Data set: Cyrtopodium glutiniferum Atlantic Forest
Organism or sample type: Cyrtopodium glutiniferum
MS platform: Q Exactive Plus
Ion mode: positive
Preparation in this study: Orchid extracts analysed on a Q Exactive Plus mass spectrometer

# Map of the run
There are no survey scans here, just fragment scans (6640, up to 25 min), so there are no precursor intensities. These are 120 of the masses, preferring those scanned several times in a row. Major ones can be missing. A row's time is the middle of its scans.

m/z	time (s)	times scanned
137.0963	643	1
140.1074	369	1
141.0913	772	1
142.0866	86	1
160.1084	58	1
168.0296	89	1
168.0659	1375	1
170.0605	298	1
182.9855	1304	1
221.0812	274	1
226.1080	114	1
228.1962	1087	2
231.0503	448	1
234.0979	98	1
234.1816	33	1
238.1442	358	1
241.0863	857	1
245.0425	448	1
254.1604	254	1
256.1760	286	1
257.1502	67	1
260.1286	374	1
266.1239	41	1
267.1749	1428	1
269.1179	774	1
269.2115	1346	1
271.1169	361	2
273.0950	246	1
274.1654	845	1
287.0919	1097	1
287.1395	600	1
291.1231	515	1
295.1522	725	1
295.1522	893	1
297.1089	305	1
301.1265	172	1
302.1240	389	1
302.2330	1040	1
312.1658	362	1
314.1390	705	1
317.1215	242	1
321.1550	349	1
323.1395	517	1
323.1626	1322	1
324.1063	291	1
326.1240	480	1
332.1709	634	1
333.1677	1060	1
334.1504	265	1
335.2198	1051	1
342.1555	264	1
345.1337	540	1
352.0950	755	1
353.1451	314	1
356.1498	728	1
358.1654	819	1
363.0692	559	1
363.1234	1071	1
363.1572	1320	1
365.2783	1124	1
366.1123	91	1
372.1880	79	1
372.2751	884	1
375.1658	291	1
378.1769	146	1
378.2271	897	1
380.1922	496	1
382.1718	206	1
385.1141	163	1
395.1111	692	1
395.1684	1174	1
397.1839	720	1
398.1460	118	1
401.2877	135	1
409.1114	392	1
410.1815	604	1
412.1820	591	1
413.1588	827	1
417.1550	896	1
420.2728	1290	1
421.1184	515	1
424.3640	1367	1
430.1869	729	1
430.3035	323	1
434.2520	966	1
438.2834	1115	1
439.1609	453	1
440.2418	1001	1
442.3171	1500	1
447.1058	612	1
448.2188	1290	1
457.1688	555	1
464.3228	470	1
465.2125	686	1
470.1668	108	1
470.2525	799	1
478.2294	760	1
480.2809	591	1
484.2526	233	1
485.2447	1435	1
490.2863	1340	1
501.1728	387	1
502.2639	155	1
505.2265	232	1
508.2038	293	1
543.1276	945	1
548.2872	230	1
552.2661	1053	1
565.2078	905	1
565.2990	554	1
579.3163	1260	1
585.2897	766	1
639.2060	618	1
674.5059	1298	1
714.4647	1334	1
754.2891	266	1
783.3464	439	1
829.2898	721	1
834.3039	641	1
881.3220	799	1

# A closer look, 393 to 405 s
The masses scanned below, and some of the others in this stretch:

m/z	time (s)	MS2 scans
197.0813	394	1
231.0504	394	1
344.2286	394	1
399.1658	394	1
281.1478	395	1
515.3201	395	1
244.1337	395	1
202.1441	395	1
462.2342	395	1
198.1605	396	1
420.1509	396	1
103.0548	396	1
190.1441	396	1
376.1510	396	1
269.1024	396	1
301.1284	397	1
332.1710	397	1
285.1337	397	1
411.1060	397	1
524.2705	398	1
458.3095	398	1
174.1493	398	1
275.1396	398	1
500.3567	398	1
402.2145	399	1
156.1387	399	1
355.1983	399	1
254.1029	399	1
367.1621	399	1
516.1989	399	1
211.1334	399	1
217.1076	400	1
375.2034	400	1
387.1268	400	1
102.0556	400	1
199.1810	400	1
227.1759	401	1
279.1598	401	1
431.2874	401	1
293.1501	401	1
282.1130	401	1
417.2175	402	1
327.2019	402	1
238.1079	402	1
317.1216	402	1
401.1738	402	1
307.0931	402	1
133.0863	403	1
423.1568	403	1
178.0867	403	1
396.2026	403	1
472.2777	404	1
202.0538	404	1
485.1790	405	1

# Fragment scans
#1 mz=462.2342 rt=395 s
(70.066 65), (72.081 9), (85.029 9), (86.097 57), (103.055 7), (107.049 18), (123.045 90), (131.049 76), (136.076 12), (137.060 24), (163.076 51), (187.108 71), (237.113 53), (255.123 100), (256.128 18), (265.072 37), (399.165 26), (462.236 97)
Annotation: By mass alone: 136.076 C8H10NO+, 131.049 C9H7O+, 123.045 C7H7O2+, 103.055 C8H7+, 86.097 C5H12N+, 85.029 C4H5O2+, 72.081 C4H10N+. Possible markers: 86.097 (leucine or isoleucine immonium). Formula: undetermined. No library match.

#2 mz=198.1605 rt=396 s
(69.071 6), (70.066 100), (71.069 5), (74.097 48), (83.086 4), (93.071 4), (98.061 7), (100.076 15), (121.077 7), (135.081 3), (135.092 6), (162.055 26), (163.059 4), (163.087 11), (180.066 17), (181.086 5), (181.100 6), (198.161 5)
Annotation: Tentative composition C10H20N3O+. This ion alone may not settle the call. Confidence 0.85.
Assigned peaks: 69.071: C5H9+; 70.066: C4H8N+; 74.097: C4H12N+; 83.086: C6H11+; 98.061: C5H8NO+; 100.076: C5H10NO+ (loss of C5H10N2); 121.077: C7H9N2+; 135.092: C8H11N2+; 198.161: precursor

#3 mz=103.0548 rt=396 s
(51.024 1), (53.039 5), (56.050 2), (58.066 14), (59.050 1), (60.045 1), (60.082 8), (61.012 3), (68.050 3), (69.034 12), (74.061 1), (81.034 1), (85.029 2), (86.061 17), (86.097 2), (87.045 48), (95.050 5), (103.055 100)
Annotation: Composition C8H7+; not identified further. May be an in-source fragment.

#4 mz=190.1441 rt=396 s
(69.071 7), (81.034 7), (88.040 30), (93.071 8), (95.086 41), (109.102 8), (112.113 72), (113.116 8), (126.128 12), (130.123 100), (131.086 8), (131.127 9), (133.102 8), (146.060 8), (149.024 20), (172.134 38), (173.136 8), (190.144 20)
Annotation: Ion C9H20NO3+, likely [M+H]+ of C9H19NO3; structure open. Confidence 0.96. Class: Carboxylic acids and derivatives.
Possible structures for C9H19NO3 [M+H]+ (probability): 13% CCCCCC(O)C(N)CC(=O)O (in silico); 87% something else
Assigned peaks: 69.071: C5H9+; 81.034: C5H5O+; 88.040: C3H6NO2+; 93.071: C7H9+; 95.086: C7H11+; 109.102: C8H13+; 112.113: C7H14N+ (loss of C2H6O3); 126.128: C8H16N+ (loss of CH2O2 + H2O); 130.123: C7H16NO+ (loss of C2H4O2); 172.134: C9H18NO2+ (loss of H2O); 190.144: precursor

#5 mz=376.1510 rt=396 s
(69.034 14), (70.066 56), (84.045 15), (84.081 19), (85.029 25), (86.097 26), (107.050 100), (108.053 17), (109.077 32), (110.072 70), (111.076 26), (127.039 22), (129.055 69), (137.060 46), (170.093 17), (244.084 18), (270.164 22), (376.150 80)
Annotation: Ion C18H22N3O6+, likely [M+H]+ of C18H21N3O6; structure open. This scan alone may not settle the call. Confidence 0.78.
Assigned peaks: 69.034: C4H5O+; 70.066: C4H8N+; 84.045: C4H6NO+; 84.081: C5H10N+; 85.029: C4H5O2+; 86.097: C5H12N+; 107.050: C7H7O+; 109.077: C6H9N2+; 110.072: C5H8N3+; 127.039: C6H7O3+; 129.055: C6H9O3+; 137.060: C8H9O2+; 170.093: C7H12N3O2+; 376.150: precursor

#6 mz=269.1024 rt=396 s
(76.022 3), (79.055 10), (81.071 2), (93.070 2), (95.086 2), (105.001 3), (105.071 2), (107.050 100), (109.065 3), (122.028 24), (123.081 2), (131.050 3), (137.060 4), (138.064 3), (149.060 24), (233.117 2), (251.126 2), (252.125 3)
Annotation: Ion C13H17O6+, likely [M+H]+ of C13H16O6; structure open. Confidence 0.74.
Assigned peaks: 79.055: C6H7+; 107.050: C7H7O+; 137.060: C8H9O2+; 149.060: C9H9O2+

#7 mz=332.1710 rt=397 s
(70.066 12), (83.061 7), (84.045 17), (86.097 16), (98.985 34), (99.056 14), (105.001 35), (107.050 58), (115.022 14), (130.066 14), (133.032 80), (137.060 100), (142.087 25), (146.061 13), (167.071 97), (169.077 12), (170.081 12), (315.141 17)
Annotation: Tentative composition C15H26NO7+. This spectrum alone may not be enough to confirm it. Confidence 0.55.
Assigned peaks: 107.050: C7H7O+; 137.060: C8H9O2+; 167.071: C9H11O3+

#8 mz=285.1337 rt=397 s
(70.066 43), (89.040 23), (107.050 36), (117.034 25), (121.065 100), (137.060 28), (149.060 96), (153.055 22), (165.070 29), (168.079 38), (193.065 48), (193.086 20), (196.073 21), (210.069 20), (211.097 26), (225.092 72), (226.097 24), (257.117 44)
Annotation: By mass alone: 153.055 C8H9O3+, 121.065 C8H9O+, 107.050 C7H7O+. Formula: undetermined. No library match.

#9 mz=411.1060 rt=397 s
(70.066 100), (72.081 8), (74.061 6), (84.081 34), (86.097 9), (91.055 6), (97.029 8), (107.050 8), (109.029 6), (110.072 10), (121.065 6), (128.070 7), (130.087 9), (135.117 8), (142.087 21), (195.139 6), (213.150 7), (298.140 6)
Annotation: By mass alone: 142.087 C7H12NO2+, 135.117 C10H15+, 130.087 C6H12NO2+, 121.065 C8H9O+, 110.072 C5H8N3+, 109.029 C6H5O2+, 107.050 C7H7O+, 97.029 C5H5O2+, 91.055 C7H7+, 86.097 C5H12N+, 84.081 C5H10N+, 74.061 C3H8NO+, 72.081 C4H10N+, 70.066 C4H8N+. Possible markers: 84.081 (lysine or pipecolate immonium), 70.066 (proline immonium). Formula: undetermined. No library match.

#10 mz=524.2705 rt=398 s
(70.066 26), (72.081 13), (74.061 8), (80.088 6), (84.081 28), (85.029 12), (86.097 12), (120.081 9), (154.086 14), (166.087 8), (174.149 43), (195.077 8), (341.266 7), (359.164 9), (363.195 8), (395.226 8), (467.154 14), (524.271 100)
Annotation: Ion C22H39N5NaO8+, likely [M+Na]+ of C22H39N5O8; structure open. This ion alone may not settle the call. Confidence 0.89.
Assigned peaks: 70.066: C4H8N+; 72.081: C4H10N+; 74.061: C3H8NO+; 84.081: C5H10N+; 85.029: C4H5O2+; 86.097: C5H12N+; 120.081: C8H10N+; 154.086: C8H12NO2+; 166.087: C9H12NO2+; 174.149: C9H20NO2+; 195.077: C9H11N2O3+; 524.271: precursor

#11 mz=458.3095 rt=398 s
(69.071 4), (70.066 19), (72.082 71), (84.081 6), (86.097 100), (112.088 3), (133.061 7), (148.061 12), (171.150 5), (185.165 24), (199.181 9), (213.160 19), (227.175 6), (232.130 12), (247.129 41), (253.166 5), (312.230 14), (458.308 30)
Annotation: Tentative composition C20H40N7O5+. Confidence 0.60.
Assigned peaks: 70.066: C4H8N+; 72.082: C4H10N+; 84.081: C5H10N+; 86.097: C5H12N+; 133.061: C4H9N2O3+; 148.061: C5H10NO4+; 171.150: C9H19N2O+; 185.165: C10H21N2O+; 199.181: C11H23N2O+; 213.160: C11H21N2O2+; 232.130: C9H18N3O4+; 247.129: C10H19N2O5+; 253.166: C12H21N4O2+; 312.230: C16H30N3O3+; 458.308: precursor

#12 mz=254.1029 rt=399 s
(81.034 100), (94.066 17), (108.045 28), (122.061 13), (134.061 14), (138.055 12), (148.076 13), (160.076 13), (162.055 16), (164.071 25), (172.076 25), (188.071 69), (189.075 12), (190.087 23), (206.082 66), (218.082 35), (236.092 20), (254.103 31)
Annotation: Composition C12H16NO5+; not identified further. Confidence 0.99.
Assigned peaks: 81.034: C5H5O+; 94.066: C6H8N+; 108.045: C6H6NO+; 122.061: C7H8NO+; 134.061: C8H8NO+; 138.055: C7H8NO2+; 148.076: C9H10NO+; 160.076: C10H10NO+ (loss of C2H6O4); 162.055: C9H8NO2+ (loss of C3H8O3); 164.071: C9H10NO2+ (loss of C3H6O3); 172.076: C11H10NO+; 188.071: C11H10NO2+; 190.087: C11H12NO2+ (loss of CH2O2 + H2O); 206.082: C11H12NO3+ (loss of CH4O2); 218.082: C12H12NO3+ (loss of 2 H2O); 236.092: C12H14NO4+ (loss of H2O); 254.103: precursor

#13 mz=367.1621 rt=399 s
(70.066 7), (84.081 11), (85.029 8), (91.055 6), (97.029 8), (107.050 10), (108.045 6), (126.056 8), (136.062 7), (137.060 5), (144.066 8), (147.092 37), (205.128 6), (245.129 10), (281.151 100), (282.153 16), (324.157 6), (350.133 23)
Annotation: Ion C16H23N4O6+, likely [M+H]+ of C16H22N4O6; structure open. This scan alone may not settle the call. Confidence 0.85.
Assigned peaks: 70.066: C4H8N+; 84.081: C5H10N+; 85.029: C4H5O2+; 91.055: C7H7+; 97.029: C5H5O2+; 107.050: C7H7O+; 108.045: C6H6NO+; 126.056: C6H8NO2+; 137.060: C8H9O2+; 144.066: C6H10NO3+; 147.092: C9H11N2+; 245.129: C14H17N2O2+; 281.151: C14H21N2O4+ (loss of C2H2N2O2); 324.157: C15H22N3O5+ (loss of HNCO)

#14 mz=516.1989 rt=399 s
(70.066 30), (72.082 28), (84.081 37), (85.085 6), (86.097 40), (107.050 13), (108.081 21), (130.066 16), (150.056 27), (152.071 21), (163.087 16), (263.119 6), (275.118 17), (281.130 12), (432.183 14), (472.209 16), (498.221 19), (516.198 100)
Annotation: Ion C25H30N3O9+, likely [M+H]+ of C25H29N3O9; structure open. This scan alone may not settle the call. Confidence 0.80.
Possible structures for C25H29N3O9 [M+H]+ (probability): 15% Cc1ncc(COC2OC(CO)C(O)C(O)C2O)c(C2NC(C(=O)O)Cc3c2[nH]c2ccccc32)c1O (in silico); 85% something else
Assigned peaks: 70.066: C4H8N+; 72.082: C4H10N+; 84.081: C5H10N+; 86.097: C5H12N+; 107.050: C7H7O+; 108.081: C7H10N+; 130.066: C9H8N+; 150.056: C8H8NO2+; 152.071: C8H10NO2+; 163.087: C9H11N2O+; 263.119: C17H15N2O+; 275.118: C18H15N2O+; 281.130: C17H17N2O2+; 472.209: C24H30N3O7+ (loss of CO2); 516.198: precursor

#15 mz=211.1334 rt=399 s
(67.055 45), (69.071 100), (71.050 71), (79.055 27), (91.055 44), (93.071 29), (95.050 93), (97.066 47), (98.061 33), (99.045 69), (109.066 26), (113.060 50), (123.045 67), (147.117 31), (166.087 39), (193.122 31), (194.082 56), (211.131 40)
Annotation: Neutral losses: CH2O2 + H2O to 147.117. By mass alone: 123.045 C7H7O2+, 113.060 C6H9O2+, 109.066 C7H9O+, 99.045 C5H7O2+, 97.066 C6H9O+, 95.050 C6H7O+, 93.071 C7H9+, 91.055 C7H7+, 79.055 C6H7+, 71.050 C4H7O+. Possible markers: 91.055 (benzyl or tropylium). Formula: undetermined. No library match.

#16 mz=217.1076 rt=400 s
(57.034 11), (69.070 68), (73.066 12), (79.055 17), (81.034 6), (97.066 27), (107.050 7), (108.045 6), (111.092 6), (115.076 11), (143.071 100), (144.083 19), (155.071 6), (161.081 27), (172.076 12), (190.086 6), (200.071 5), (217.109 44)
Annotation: Ion C10H17O5+, likely [M+H]+ of C10H16O5; structure open. Confidence 0.75.
Assigned peaks: 57.034: C3H5O+; 69.070: C5H9+; 73.066: C4H9O+; 79.055: C6H7+; 81.034: C5H5O+; 97.066: C6H9O+; 107.050: C7H7O+; 115.076: C6H11O2+; 143.071: C7H11O3+ (loss of C3H6O2); 155.071: C8H11O3+ (loss of C2H6O2); 161.081: C7H13O4+ (loss of C3H4O); 217.109: precursor

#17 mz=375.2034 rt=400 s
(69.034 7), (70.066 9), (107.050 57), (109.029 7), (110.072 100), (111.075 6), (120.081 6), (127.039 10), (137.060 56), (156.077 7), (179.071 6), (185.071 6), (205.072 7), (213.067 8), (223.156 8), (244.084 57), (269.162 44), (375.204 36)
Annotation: Tentative composition C19H27N4O4+. Confidence 0.61.
Assigned peaks: 69.034: C4H5O+; 70.066: C4H8N+; 107.050: C7H7O+; 109.029: C6H5O2+; 110.072: C5H8N3+; 120.081: C8H10N+; 127.039: C6H7O3+; 137.060: C8H9O2+; 156.077: C6H10N3O2+; 179.071: C10H11O3+; 185.071: C11H9N2O+; 213.067: C12H9N2O2+; 223.156: C11H19N4O+; 269.162: C12H21N4O3+; 375.204: precursor

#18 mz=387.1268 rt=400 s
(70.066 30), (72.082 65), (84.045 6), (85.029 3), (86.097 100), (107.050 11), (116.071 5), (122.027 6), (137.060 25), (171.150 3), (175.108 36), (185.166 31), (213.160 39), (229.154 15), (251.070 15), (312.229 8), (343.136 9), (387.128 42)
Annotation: By mass alone: 107.050 C7H7O+, 86.097 C5H12N+, 84.045 C4H6NO+, 72.082 C4H10N+, 70.066 C4H8N+. Possible markers: 86.097 (leucine or isoleucine immonium), 70.066 (proline immonium). Formula: undetermined. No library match.

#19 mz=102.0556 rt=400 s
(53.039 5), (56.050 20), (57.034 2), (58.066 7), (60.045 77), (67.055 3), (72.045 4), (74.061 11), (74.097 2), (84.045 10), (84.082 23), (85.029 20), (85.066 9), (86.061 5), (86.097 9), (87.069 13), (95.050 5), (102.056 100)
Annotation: Composition C4H8NO2+; not identified further. Confidence 0.99.
Assigned peaks: 56.050: C3H6N+ (loss of CH2O2); 58.066: C3H8N+ (loss of CO2); 60.045: C2H6NO+ (loss of C2H2O); 72.045: C3H6NO+ (loss of CH2O); 74.061: C3H8NO+ (loss of CO); 84.045: C4H6NO+ (loss of H2O); 85.029: C4H5O2+ (loss of NH3); 102.056: precursor

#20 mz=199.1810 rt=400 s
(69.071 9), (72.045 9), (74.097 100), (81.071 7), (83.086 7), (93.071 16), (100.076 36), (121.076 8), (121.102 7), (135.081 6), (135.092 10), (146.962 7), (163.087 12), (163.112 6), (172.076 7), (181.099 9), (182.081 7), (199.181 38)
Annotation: Ion C11H23N2O+, likely [M+H]+ of C11H22N2O; structure open. Confidence 0.92.
Possible structures for C11H22N2O [M+H]+ (probability): 16% 3-cyclohexyl-1,1-diethylurea, CCN(CC)C(=O)NC1CCCCC1; 5% 3-(cyclopentylmethyl)-1,1-diethylurea, CCN(CC)C(=O)NCC1CCCC1; 79% something else
Assigned peaks: 69.071: C5H9+; 72.045: C3H6NO+; 74.097: C4H12N+; 81.071: C6H9+; 83.086: C6H11+; 93.071: C7H9+; 100.076: C5H10NO+ (loss of C6H13N); 121.102: C9H13+; 199.181: precursor

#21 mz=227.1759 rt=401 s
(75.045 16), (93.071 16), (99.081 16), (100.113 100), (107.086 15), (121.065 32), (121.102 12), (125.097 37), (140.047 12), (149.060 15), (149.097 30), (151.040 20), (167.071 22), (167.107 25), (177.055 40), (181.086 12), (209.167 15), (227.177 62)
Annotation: Tentative composition C12H23N2O2+. Confidence 0.80.
Assigned peaks: 75.045: C3H7O2+; 93.071: C7H9+; 99.081: C6H11O+; 100.113: C6H14N+; 107.086: C8H11+; 121.065: C8H9O+; 121.102: C9H13+; 125.097: C8H13O+; 149.097: C10H13O+; 167.107: C10H15O2+ (loss of C2H8N2); 227.177: precursor

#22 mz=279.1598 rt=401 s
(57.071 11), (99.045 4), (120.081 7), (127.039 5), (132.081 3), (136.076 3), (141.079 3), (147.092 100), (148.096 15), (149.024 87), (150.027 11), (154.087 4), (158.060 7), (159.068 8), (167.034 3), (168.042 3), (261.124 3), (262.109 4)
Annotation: Composition C16H23O4+; not identified further. Much of the strong signal is not assigned to this ion.

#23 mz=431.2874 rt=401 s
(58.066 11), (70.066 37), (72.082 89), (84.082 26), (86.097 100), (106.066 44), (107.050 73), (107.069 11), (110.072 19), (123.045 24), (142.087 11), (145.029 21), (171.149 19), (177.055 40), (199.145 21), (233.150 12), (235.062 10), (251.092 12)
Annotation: Ion C20H39N4O6+, likely [M+H]+ of C20H38N4O6; structure open. This scan alone may not settle the call. Confidence 0.87.
Assigned peaks: 58.066: C3H8N+; 70.066: C4H8N+; 72.082: C4H10N+; 84.082: C5H10N+; 86.097: C5H12N+; 106.066: C7H8N+; 107.050: C7H7O+; 110.072: C5H8N3+; 123.045: C7H7O2+; 142.087: C7H12NO2+; 145.029: C9H5O2+; 177.055: C10H9O3+; 199.145: C10H19N2O2+; 233.150: C10H21N2O4+

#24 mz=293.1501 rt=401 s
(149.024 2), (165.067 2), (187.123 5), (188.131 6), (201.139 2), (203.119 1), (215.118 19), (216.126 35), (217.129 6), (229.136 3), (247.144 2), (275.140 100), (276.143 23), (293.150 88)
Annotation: Ion C15H21N2O4+, likely [M+H]+ of C15H20N2O4; structure open. Confidence 0.83.
Assigned peaks: 187.123: C12H15N2+; 215.118: C13H15N2O+ (loss of C2H6O3); 216.126: C13H16N2O+•; 275.140: C15H19N2O3+ (loss of H2O); 293.150: precursor

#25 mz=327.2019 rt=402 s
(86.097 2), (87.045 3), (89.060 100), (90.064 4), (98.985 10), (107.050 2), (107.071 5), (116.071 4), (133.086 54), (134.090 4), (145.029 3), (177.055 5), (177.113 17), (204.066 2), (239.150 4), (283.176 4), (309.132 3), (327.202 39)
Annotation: Likely heptaethylene glycol, OCCOCCOCCOCCOCCOCCOCCO (C14H30O8, [M+H]+). Confidence 0.78. Class: Organooxygen compounds.
Possible structures for C14H30O8 [M+H]+ (probability): 78% heptaethylene glycol, OCCOCCOCCOCCOCCOCCOCCO; 22% something else
Assigned peaks: 89.060: C4H9O2+ (*CCOCCO); 107.071: C4H11O3+ (*OCCOCCO); 133.086: C6H13O3+ (*CCOCCOCCO); 177.113: C8H17O4+ (*CCOCCOCCOCCO); 327.202: precursor

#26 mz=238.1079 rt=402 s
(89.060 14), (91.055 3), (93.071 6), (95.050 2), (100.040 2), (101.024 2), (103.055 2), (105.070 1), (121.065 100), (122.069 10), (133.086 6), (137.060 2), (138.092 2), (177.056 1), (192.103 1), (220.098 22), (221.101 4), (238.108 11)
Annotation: Likely 4-[2-(4-hydroxyphenyl)ethylamino]-4-oxobutanoic acid, O=C(O)CCC(=O)NCCc1ccc(O)cc1 (C12H15NO4, [M+H]+). Confidence 0.75. Class: Phenols.
Possible structures for C12H15NO4 [M+H]+ (probability): 75% 4-[2-(4-hydroxyphenyl)ethylamino]-4-oxobutanoic acid, O=C(O)CCC(=O)NCCc1ccc(O)cc1; 25% something else
Assigned peaks: 89.060: C4H9O2+; 93.071: C7H9+; 121.065: C8H9O+ (*CCc1ccc(O)cc1); 133.086: C6H13O3+; 220.098: C12H14NO3+ (loss of H2O); 238.108: precursor

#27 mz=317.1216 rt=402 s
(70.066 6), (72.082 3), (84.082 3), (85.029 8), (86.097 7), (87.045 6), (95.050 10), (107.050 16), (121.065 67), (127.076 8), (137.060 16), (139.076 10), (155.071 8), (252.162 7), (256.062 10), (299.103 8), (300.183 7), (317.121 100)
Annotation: Ion C12H22NaO8+, likely [M+Na]+ of C12H22O8; structure open. This ion alone may not settle the call. Confidence 0.80.
Assigned peaks: 85.029: C4H5O2+; 87.045: C4H7O2+; 95.050: C6H7O+; 107.050: C7H7O+; 121.065: C8H9O+; 127.076: C7H11O2+; 137.060: C8H9O2+; 139.076: C8H11O2+; 155.071: C8H11O3+; 317.121: precursor

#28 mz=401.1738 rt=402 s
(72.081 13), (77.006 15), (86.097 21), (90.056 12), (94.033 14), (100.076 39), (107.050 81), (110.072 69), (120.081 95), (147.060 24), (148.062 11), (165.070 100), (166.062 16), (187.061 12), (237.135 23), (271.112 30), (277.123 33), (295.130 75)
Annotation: By mass alone: 166.062 C7H8N3O2+, 120.081 C8H10N+, 110.072 C5H8N3+, 107.050 C7H7O+, 100.076 C5H10NO+, 90.056 C3H8NO2+, 86.097 C5H12N+, 72.081 C4H10N+. Possible markers: 120.081 (phenylalanine immonium), 110.072 (histidine immonium), 86.097 (leucine or isoleucine immonium). Formula: undetermined. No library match.

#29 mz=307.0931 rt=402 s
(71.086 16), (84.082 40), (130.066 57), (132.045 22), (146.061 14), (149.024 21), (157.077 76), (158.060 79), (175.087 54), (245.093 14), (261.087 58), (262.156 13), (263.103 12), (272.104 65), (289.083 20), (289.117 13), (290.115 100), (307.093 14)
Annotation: Ion C14H15N2O6+, likely [M+H]+ of C14H14N2O6; structure open. Confidence 0.78.
Assigned peaks: 84.082: C5H10N+; 130.066: C9H8N+; 132.045: C8H6NO+; 146.061: C9H8NO+; 149.024: C8H5O3+; 157.077: C10H9N2+; 158.060: C10H8NO+; 175.087: C10H11N2O+; 245.093: C13H13N2O3+ (loss of CH2O3); 261.087: C13H13N2O4+ (loss of CH2O2); 289.083: C14H13N2O5+ (loss of H2O); 307.093: precursor

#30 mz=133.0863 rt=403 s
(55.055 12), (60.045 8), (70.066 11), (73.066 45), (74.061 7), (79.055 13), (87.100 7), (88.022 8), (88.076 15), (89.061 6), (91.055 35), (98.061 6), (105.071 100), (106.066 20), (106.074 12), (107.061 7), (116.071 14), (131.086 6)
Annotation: Neutral losses: 3 H2O to 79.055, C2H4O2 to 73.066. By mass alone: 89.061 C4H9O2+, 88.076 C4H10NO+, 74.061 C3H8NO+, 73.066 C4H9O+, 60.045 C2H6NO+. Formula: undetermined. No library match.

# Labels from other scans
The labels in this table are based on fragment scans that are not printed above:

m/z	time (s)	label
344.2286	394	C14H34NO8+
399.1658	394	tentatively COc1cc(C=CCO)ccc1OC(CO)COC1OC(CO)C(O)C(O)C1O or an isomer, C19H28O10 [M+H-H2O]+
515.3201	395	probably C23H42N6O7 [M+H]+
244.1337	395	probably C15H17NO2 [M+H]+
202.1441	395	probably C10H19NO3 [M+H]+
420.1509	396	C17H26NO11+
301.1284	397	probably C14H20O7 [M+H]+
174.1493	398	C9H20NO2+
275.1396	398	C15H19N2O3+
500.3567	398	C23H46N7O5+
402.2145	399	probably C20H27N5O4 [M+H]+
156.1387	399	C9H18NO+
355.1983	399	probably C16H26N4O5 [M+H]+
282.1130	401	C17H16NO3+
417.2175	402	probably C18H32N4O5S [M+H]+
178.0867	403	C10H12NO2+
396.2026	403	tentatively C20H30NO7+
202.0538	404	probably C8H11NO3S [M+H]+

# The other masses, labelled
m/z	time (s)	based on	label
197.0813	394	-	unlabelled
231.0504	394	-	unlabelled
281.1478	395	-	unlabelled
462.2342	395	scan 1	unlabelled
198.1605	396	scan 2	tentatively C10H20N3O+
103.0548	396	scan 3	probably C8H7+
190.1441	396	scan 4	probably C9H19NO3 [M+H]+
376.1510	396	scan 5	probably C18H21N3O6 [M+H]+
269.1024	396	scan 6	probably C13H16O6 [M+H]+
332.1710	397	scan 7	tentatively C15H26NO7+
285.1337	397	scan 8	unlabelled
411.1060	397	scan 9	unlabelled
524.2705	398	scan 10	probably C22H39N5O8 [M+Na]+
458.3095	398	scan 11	tentatively C20H40N7O5+
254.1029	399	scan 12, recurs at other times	C12H16NO5+ (perhaps background, or a peak's tail)
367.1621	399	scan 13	probably C16H22N4O6 [M+H]+
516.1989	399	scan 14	probably C25H29N3O9 [M+H]+
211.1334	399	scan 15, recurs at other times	unlabelled (perhaps background, or a peak's tail)
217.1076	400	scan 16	probably C10H16O5 [M+H]+
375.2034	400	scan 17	tentatively C19H27N4O4+
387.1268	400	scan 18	unlabelled
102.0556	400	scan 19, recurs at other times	C4H8NO2+ (perhaps background, or a peak's tail)
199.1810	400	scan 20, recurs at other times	probably C11H22N2O [M+H]+ (perhaps background, or a peak's tail)
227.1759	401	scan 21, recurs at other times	tentatively C12H23N2O2+ (perhaps background, or a peak's tail)
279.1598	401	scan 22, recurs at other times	probably C16H23O4+ (the spectrum may be mixed) (perhaps background, or a peak's tail)
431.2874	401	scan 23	probably C20H38N4O6 [M+H]+
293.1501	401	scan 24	probably C15H20N2O4 [M+H]+
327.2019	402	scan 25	likely heptaethylene glycol, C14H30O8 [M+H]+, usually a lab contaminant
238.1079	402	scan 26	likely 4-[2-(4-hydroxyphenyl)ethylamino]-4-oxobutanoic acid, C12H15NO4 [M+H]+
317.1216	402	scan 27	probably C12H22O8 [M+Na]+
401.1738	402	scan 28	unlabelled
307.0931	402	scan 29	probably C14H14N2O6 [M+H]+
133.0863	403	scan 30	unlabelled
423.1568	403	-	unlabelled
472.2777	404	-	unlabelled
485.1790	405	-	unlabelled